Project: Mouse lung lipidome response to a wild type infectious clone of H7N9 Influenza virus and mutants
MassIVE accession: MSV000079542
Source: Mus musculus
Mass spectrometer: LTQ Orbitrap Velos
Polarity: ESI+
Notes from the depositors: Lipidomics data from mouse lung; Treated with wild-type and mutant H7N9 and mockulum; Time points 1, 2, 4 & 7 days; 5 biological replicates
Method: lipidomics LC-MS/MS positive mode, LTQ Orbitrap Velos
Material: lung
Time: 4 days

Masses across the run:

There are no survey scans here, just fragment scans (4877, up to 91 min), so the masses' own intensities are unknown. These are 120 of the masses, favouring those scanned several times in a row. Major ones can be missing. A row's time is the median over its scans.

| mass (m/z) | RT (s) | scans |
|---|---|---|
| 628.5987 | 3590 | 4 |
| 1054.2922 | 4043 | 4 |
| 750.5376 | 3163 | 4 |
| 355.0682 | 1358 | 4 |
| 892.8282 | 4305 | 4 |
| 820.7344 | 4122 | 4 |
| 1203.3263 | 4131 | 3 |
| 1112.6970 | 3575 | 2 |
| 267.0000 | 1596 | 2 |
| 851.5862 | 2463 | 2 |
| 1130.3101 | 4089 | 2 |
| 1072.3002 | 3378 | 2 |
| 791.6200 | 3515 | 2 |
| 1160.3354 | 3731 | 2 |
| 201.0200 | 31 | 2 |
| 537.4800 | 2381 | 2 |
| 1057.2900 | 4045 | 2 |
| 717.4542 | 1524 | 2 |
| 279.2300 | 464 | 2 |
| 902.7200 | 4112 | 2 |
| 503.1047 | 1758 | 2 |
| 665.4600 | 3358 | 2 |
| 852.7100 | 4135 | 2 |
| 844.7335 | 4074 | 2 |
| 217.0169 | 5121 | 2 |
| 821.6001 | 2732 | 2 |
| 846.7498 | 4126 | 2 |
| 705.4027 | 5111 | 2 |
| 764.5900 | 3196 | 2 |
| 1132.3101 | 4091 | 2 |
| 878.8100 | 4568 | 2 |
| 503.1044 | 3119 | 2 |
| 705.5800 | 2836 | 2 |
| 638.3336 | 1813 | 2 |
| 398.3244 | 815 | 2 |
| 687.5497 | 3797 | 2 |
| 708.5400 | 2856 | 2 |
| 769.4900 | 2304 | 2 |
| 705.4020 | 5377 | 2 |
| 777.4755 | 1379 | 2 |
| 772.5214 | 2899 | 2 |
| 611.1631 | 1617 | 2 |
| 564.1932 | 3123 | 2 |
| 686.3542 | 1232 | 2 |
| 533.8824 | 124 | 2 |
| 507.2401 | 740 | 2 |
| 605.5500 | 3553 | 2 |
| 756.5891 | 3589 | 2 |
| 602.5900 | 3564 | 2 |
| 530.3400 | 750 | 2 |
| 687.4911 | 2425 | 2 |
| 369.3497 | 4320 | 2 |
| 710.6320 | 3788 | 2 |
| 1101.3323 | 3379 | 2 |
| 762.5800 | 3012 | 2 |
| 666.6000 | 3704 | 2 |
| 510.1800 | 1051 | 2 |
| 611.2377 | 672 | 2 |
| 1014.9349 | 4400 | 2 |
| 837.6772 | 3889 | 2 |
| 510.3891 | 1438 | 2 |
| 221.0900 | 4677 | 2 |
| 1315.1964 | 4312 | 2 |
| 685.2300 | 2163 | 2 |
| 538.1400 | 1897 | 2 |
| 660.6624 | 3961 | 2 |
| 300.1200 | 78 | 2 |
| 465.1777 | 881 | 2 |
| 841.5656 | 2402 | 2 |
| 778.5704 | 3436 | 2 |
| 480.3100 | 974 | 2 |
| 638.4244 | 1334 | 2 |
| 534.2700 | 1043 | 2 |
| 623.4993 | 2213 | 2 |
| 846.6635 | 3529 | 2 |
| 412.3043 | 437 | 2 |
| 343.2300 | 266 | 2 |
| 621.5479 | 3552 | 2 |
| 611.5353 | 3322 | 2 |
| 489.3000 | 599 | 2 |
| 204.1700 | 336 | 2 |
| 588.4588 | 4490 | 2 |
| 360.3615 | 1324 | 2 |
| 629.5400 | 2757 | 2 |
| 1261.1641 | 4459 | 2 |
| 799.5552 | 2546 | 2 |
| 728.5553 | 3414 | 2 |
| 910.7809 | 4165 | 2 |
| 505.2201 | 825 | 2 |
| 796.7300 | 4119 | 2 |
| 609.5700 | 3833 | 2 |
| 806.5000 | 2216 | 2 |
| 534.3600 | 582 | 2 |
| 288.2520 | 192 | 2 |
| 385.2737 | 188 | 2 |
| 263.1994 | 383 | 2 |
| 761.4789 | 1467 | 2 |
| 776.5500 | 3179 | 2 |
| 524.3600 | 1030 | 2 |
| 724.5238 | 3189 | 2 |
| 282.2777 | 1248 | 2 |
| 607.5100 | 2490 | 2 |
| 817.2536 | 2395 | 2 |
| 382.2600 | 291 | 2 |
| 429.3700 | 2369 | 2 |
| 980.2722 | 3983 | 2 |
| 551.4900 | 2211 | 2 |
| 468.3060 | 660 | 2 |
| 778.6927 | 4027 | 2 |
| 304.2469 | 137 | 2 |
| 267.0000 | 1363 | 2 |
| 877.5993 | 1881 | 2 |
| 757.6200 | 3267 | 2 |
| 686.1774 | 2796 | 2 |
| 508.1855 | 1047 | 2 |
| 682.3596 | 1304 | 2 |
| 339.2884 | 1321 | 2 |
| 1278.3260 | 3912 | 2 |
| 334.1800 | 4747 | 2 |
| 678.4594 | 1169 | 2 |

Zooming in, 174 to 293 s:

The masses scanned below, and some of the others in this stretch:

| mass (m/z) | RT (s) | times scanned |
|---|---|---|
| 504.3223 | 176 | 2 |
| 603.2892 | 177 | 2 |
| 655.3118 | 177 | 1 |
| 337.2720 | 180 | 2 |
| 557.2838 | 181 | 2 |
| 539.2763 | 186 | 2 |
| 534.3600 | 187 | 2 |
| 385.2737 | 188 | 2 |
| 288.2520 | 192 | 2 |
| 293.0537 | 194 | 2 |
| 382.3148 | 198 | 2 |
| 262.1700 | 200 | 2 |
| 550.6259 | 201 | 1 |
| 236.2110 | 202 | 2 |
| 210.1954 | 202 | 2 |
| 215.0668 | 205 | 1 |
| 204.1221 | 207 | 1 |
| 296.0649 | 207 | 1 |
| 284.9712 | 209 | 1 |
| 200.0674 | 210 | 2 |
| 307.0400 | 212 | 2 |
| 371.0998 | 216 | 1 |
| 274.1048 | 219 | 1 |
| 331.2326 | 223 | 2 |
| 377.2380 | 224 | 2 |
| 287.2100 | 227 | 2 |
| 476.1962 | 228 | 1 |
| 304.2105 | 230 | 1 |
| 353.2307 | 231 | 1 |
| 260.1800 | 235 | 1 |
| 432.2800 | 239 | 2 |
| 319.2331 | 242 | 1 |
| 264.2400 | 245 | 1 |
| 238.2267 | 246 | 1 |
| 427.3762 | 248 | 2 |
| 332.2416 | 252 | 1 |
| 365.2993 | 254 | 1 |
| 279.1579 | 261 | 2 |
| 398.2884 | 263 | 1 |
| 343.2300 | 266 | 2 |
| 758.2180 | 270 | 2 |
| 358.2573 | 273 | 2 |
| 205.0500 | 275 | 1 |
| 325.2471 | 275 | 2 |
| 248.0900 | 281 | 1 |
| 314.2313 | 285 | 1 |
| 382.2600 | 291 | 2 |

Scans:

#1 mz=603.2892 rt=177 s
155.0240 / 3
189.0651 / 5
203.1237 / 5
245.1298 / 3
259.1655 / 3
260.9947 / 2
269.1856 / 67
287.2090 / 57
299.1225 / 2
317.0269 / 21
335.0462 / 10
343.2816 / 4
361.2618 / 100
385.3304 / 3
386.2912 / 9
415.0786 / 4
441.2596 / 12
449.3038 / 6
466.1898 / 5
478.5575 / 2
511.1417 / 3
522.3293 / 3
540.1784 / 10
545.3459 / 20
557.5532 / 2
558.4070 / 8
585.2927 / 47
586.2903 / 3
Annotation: Best ion formula, uncertain: C29H48O11P+. This scan alone may not settle the call.

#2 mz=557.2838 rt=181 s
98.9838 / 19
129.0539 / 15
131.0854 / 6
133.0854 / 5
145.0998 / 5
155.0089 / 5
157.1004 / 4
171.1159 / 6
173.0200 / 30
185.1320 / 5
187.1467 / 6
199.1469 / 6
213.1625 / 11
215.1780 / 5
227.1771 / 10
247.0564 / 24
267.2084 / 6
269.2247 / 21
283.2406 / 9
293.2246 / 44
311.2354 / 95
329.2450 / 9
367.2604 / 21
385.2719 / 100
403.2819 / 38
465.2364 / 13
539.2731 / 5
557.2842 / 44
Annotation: Probably LPG 22:6, C28H45O9P, as [M+H]+. Confidence 0.85.
Peak assignments: 98.9838 H4O4P+; 129.0539 C6H9O3+; 131.0854 C10H11+; 133.0854 C6H13O3+; 145.0998 C11H13+; 155.0089 C3H8O5P+; 157.1004 C12H13+; 171.1159 C13H15+; 173.0200 C3H10O6P+; 185.1320 C14H17+; 187.1467 C14H19+; 199.1469 C15H19+; 213.1625 C16H21+; 215.1780 C16H23+; 247.0564 C6H16O8P+; 267.2084 C13H32O3P+; 269.2247 C20H29+; 283.2406 C21H31+; 293.2246 C22H29+; 311.2354 C22H31O+; 329.2450 C22H33O2+; 385.2719 C25H37O3+; 403.2819 C25H39O4+; 465.2364 C25H38O6P+; 539.2731 C28H44O8P+; 557.2842 C28H46O9P+ precursor

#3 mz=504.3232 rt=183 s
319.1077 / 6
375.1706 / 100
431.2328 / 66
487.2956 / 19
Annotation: Best ion formula, uncertain: C29H47NO4P+. Confidence 0.59.
Peak assignments: 319.1077 C17H20O4P+; 375.1706 C21H28O4P+; 431.2328 C25H36O4P+; 487.2956 C29H44O4P+
Chance of each structure for C29H43O4P [M+NH4]+: CC(C)(C)c1cc2c(c(C(C)(C)C)c1)OP(=O)(O)Oc1c(cc(C(C)(C)C)cc1C(C)(C)C)C2 (0.29); other (0.71)

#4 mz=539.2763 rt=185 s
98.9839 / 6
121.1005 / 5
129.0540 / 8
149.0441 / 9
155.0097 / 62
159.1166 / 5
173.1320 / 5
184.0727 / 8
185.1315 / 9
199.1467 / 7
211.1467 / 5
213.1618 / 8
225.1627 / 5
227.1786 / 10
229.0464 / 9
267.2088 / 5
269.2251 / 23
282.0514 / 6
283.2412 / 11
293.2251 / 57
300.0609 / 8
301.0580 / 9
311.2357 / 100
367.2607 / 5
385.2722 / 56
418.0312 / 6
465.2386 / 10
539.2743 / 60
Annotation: Best ion formula, uncertain: C28H44O8P+. This ion alone may not settle the call. Confidence 0.55.
Peak assignments: 98.9839 H4O4P+; 121.1005 C9H13+; 129.0540 C6H9O3+; 149.0441 C5H9O5+; 155.0097 C3H8O5P+; 159.1166 C12H15+; 173.1320 C13H17+; 185.1315 C14H17+; 199.1467 C15H19+; 211.1467 C16H19+; 225.1627 C17H21+; 227.1786 C17H23+; 229.0464 C6H14O7P+; 267.2088 C20H27+; 269.2251 C20H29+; 283.2412 C21H31+; 293.2251 C22H29+; 311.2357 C22H31O+; 385.2722 C25H37O3+; 465.2386 C25H38O6P+; 539.2743 C28H44O8P+ precursor

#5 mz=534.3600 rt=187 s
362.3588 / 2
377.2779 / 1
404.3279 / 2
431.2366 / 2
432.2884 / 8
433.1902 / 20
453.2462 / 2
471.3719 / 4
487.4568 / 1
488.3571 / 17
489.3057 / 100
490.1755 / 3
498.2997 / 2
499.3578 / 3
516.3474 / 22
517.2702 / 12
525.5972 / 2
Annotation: Precursor loses CH2O2 to 488.3571. Ranked ion formulas (unconfirmed): C27H52NO9+ 0.78. If right, neutral C27H51NO9, [M+H]+. If C27H52NO9+: fragment formulas: 489.3057 C25H45O9+, 488.3571 C26H50NO7+. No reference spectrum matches.

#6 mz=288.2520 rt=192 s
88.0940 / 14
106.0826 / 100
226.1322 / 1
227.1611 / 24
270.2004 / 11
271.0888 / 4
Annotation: Best ion formula, uncertain: C16H34NO3+. Some main peaks are unassigned, so the spectrum may be mixed.

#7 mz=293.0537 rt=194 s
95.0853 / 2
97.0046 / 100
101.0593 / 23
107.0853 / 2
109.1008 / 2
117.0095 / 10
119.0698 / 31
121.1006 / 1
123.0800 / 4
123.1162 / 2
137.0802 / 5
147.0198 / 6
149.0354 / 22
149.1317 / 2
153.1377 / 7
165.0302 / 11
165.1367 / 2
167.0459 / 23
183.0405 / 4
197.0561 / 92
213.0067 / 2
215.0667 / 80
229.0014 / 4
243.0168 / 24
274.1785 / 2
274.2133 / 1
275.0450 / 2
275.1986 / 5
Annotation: Low-mass fragments fit 119.0698 C5H11O3+, 101.0593 C5H9O2+. Ranked ion formulas (unconfirmed): C7H19O8P2+ 0.47. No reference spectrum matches.

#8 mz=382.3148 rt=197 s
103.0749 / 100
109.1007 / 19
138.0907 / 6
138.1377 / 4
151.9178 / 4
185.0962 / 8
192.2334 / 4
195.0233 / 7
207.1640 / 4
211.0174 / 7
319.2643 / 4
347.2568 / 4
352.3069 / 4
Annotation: Low-mass fragments fit 138.0907 C8H12NO+, 109.1007 C8H13+, 103.0749 C5H11O2+. No formula scored well. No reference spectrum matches.

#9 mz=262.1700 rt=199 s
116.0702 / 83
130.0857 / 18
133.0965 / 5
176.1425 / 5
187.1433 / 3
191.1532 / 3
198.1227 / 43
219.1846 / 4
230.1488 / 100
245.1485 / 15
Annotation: No formula scored well. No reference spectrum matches.

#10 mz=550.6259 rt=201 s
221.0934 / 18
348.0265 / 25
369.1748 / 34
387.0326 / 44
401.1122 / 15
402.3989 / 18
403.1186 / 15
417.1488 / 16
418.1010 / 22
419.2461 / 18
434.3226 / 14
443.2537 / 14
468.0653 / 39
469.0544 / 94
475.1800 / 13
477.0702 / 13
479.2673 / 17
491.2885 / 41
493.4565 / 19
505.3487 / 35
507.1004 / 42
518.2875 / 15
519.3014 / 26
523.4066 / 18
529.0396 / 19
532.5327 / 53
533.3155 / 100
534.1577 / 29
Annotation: Best ion formula, uncertain: C38H80N+.

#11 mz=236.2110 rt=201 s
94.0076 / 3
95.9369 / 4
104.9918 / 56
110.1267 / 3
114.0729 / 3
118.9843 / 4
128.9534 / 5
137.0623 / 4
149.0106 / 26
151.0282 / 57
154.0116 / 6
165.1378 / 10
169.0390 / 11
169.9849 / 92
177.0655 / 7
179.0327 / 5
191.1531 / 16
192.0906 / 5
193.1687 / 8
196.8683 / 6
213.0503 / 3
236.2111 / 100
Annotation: The ion is C14H26N3+. This scan alone may not settle the call. Some main peaks are unassigned, so the spectrum may be mixed.

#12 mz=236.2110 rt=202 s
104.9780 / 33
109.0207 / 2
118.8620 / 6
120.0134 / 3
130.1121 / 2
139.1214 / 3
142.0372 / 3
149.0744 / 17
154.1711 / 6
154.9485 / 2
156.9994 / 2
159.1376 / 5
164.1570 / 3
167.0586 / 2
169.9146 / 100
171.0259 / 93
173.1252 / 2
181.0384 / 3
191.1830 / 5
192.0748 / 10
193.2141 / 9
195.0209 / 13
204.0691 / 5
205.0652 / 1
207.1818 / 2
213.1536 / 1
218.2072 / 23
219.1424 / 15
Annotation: The ion is C14H26N3+. This scan alone may not settle the call. Some main peaks are unassigned, so the spectrum may be mixed.

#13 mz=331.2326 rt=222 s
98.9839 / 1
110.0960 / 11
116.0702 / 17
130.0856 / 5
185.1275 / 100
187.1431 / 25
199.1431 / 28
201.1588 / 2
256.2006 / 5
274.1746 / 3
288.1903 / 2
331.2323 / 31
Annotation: Ranked ion formulas (unconfirmed): C15H31N4O4+ 0.76. If right, neutral C15H30N4O4, [M+H]+. If C15H31N4O4+: fragments: 256.2006 C13H26N3O2+, 199.1431 C10H19N2O2+, 187.1431 C9H19N2O2+, 185.1275 C9H17N2O2+, 130.0856 C6H12NO2+, 116.0702 C5H10NO2+, 110.0960 C7H12N+. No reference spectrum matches.

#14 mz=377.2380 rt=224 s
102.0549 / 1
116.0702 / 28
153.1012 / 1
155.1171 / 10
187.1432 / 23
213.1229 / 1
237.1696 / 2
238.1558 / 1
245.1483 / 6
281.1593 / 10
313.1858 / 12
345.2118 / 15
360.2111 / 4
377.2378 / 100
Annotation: Tentatively COC(=O)NCCCNCCCCN(CCCNC(=O)OC)C(=O)OC (C16H32N4O6, [M+H]+). Confidence 0.70.
Peak assignments: 116.0702 C5H10NO2+; 155.1171 C8H15N2O+; 187.1432 C9H19N2O2+; 237.1696 C11H25O5+; 245.1483 C11H21N2O4+; 281.1593 C13H21N4O3+; 313.1858 C14H25N4O4+; 345.2118 C15H29N4O5+; 360.2111 C16H30N3O6+; 377.2378 C16H33N4O6+ precursor
Chance of each structure for C16H32N4O6 [M+H]+: COC(=O)NCCCNCCCCN(CCCNC(=O)OC)C(=O)OC (0.70); other (0.30)

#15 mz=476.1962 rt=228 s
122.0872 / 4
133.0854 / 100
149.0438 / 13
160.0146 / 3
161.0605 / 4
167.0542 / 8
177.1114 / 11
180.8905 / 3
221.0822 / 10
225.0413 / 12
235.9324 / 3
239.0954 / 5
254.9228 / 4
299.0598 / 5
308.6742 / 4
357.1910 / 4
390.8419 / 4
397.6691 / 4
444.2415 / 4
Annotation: Likely siloxane background ion. Confidence 0.95.

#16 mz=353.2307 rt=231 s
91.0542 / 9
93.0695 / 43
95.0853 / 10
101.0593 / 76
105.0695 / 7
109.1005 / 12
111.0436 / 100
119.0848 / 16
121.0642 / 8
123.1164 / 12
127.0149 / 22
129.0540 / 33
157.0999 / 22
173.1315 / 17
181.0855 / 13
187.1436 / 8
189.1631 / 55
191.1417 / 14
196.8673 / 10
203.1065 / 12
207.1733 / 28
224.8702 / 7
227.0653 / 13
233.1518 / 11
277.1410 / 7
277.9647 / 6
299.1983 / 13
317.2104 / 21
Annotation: Best ion formula, uncertain: C20H33O5+. Confidence 0.69.
Peak assignments: 91.0542 C7H7+; 93.0695 C7H9+; 95.0853 C7H11+; 101.0593 C5H9O2+; 105.0695 C8H9+; 109.1005 C8H13+; 111.0436 C6H7O2+; 119.0848 C9H11+; 121.0642 C8H9O+; 123.1164 C9H15+; 129.0540 C6H9O3+; 157.0999 C12H13+; 173.1315 C13H17+; 181.0855 C10H13O3+; 189.1631 C14H21+; 191.1417 C13H19O+; 207.1733 C14H23O+; 233.1518 C15H21O2+; 299.1983 C20H27O2+; 317.2104 C20H29O3+

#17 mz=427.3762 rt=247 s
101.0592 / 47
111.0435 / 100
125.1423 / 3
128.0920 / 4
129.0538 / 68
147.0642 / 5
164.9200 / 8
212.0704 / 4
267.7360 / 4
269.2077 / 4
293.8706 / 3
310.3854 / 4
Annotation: Ion C26H51O4+, likely [M+H]+ of C26H50O4; structure open. Confidence 0.99. Likely class: Fatty Acyls.
Peak assignments: 101.0592 C5H9O2+; 111.0435 C6H7O2+; 129.0538 C6H9O3+; 147.0642 C6H11O4+
Chance of each structure for C26H50O4 [M+H]+: bis(8-methylnonyl) hexanedioate, CC(C)CCCCCCCOC(=O)CCCCC(=O)OCCCCCCCC(C)C (0.21); didecyl hexanedioate, CCCCCCCCCCOC(=O)CCCCC(=O)OCCCCCCCCCC (0.08); bis(5-methyl-2-propan-2-ylhexyl) hexanedioate, CC(C)CCC(COC(=O)CCCCC(=O)OCC(CCC(C)C)C(C)C)C(C)C (0.03); other (0.68)

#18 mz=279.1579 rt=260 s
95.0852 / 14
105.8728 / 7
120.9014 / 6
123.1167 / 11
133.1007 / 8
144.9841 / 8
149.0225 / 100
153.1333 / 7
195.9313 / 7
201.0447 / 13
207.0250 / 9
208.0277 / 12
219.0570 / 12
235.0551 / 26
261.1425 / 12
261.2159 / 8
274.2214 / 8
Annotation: Ion C16H23O4+, likely [M+H]+ of C16H22O4; structure open. Confidence 0.83. Likely class: Benzene and substituted derivatives.
Peak assignments: 95.0852 C7H11+; 123.1167 C9H15+; 133.1007 C10H13+; 149.0225 C8H5O3+
Chance of each structure for C16H22O4 [M+H]+: Dibutyl phthalate, CCCCOC(=O)c1ccccc1C(=O)OCCCC (0.11); other (0.89)

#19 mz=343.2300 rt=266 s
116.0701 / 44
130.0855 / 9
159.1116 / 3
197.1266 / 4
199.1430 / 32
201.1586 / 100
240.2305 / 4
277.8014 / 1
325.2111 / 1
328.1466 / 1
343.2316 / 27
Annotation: Best ion formula, uncertain: C16H31N4O4+. Confidence 0.66.
Peak assignments: 116.0701 C5H10NO2+; 130.0855 C6H12NO2+; 199.1430 C10H19N2O2+; 201.1586 C10H21N2O2+; 240.2305 C15H30NO+; 343.2316 C16H31N4O4+ precursor

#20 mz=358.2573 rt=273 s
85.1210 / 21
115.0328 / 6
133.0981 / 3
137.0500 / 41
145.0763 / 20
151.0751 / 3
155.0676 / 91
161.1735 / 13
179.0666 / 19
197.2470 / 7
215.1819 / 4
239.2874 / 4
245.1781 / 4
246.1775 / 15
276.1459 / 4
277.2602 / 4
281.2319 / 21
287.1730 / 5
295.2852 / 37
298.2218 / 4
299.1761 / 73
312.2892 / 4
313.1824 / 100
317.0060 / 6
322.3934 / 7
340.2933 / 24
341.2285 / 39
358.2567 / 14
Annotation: The ion is C19H36NO5+. This scan alone may not settle the call. Some main peaks are unassigned, so the spectrum may be mixed.

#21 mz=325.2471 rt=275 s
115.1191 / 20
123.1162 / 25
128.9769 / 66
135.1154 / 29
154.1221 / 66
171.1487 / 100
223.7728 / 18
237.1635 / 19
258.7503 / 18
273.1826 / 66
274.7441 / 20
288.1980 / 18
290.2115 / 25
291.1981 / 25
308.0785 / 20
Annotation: Best ion formula, uncertain: C18H33N2O3+.

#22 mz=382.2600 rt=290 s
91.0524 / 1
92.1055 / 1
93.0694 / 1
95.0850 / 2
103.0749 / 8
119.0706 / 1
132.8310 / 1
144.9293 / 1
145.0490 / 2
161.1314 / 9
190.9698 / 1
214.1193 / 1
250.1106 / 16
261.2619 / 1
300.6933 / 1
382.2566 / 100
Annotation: Low-mass fragments fit 161.1314 C12H17+, 145.0490 C6H9O4+, 103.0749 C5H11O2+, 95.0850 C7H11+, 93.0694 C7H9+. Ranked ion formulas (unconfirmed): C18H40NO5S+ 0.18. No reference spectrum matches.

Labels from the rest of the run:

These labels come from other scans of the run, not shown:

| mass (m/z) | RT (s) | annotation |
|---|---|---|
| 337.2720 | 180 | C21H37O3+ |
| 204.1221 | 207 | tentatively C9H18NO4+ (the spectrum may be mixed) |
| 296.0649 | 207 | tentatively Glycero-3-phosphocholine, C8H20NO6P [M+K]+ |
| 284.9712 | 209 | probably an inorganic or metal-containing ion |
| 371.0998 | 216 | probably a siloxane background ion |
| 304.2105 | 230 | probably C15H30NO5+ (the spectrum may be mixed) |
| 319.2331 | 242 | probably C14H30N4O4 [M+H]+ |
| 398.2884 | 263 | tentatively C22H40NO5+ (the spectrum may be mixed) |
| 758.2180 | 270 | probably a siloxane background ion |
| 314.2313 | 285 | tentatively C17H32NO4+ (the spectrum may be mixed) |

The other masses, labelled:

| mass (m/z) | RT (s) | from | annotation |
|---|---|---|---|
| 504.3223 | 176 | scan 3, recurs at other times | tentatively C29H47NO4P+ (perhaps background, or a peak's tail) |
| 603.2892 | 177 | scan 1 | tentatively C29H48O11P+ |
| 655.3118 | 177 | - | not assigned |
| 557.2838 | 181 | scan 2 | likely LPG 22:6, C28H45O9P [M+H]+ |
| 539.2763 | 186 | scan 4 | tentatively C28H44O8P+ |
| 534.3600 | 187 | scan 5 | not assigned |
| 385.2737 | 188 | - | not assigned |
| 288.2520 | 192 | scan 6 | tentatively C16H34NO3+ (the spectrum may be mixed) |
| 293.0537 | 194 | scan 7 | not assigned |
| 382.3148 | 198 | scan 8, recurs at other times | not assigned (perhaps background, or a peak's tail) |
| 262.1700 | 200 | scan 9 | not assigned |
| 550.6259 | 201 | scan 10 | tentatively C38H80N+ |
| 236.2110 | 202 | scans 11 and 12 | probably C14H26N3+ (the spectrum may be mixed) |
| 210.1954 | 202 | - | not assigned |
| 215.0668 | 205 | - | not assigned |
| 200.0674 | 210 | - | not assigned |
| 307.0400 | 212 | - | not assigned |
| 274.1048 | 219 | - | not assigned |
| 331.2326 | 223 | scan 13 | not assigned |
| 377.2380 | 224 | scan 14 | tentatively COC(=O)NCCCNCCCCN(CCCNC(=O)OC)C(=O)OC, C16H32N4O6 [M+H]+ |
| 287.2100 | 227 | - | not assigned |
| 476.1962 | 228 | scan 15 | probably a siloxane background ion |
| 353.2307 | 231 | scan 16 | tentatively C20H33O5+ |
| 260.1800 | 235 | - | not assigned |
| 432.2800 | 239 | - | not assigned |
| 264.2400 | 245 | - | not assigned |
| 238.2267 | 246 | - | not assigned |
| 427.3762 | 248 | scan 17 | probably C26H50O4 [M+H]+ |
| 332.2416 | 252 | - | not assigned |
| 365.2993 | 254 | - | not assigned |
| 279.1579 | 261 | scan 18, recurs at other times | probably C16H22O4 [M+H]+ (perhaps background, or a peak's tail) |
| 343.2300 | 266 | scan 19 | tentatively C16H31N4O4+ |
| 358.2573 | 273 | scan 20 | probably C19H36NO5+ (the spectrum may be mixed) |
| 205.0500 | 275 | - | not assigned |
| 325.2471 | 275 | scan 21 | tentatively C18H33N2O3+ |
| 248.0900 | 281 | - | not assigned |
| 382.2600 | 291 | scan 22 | not assigned |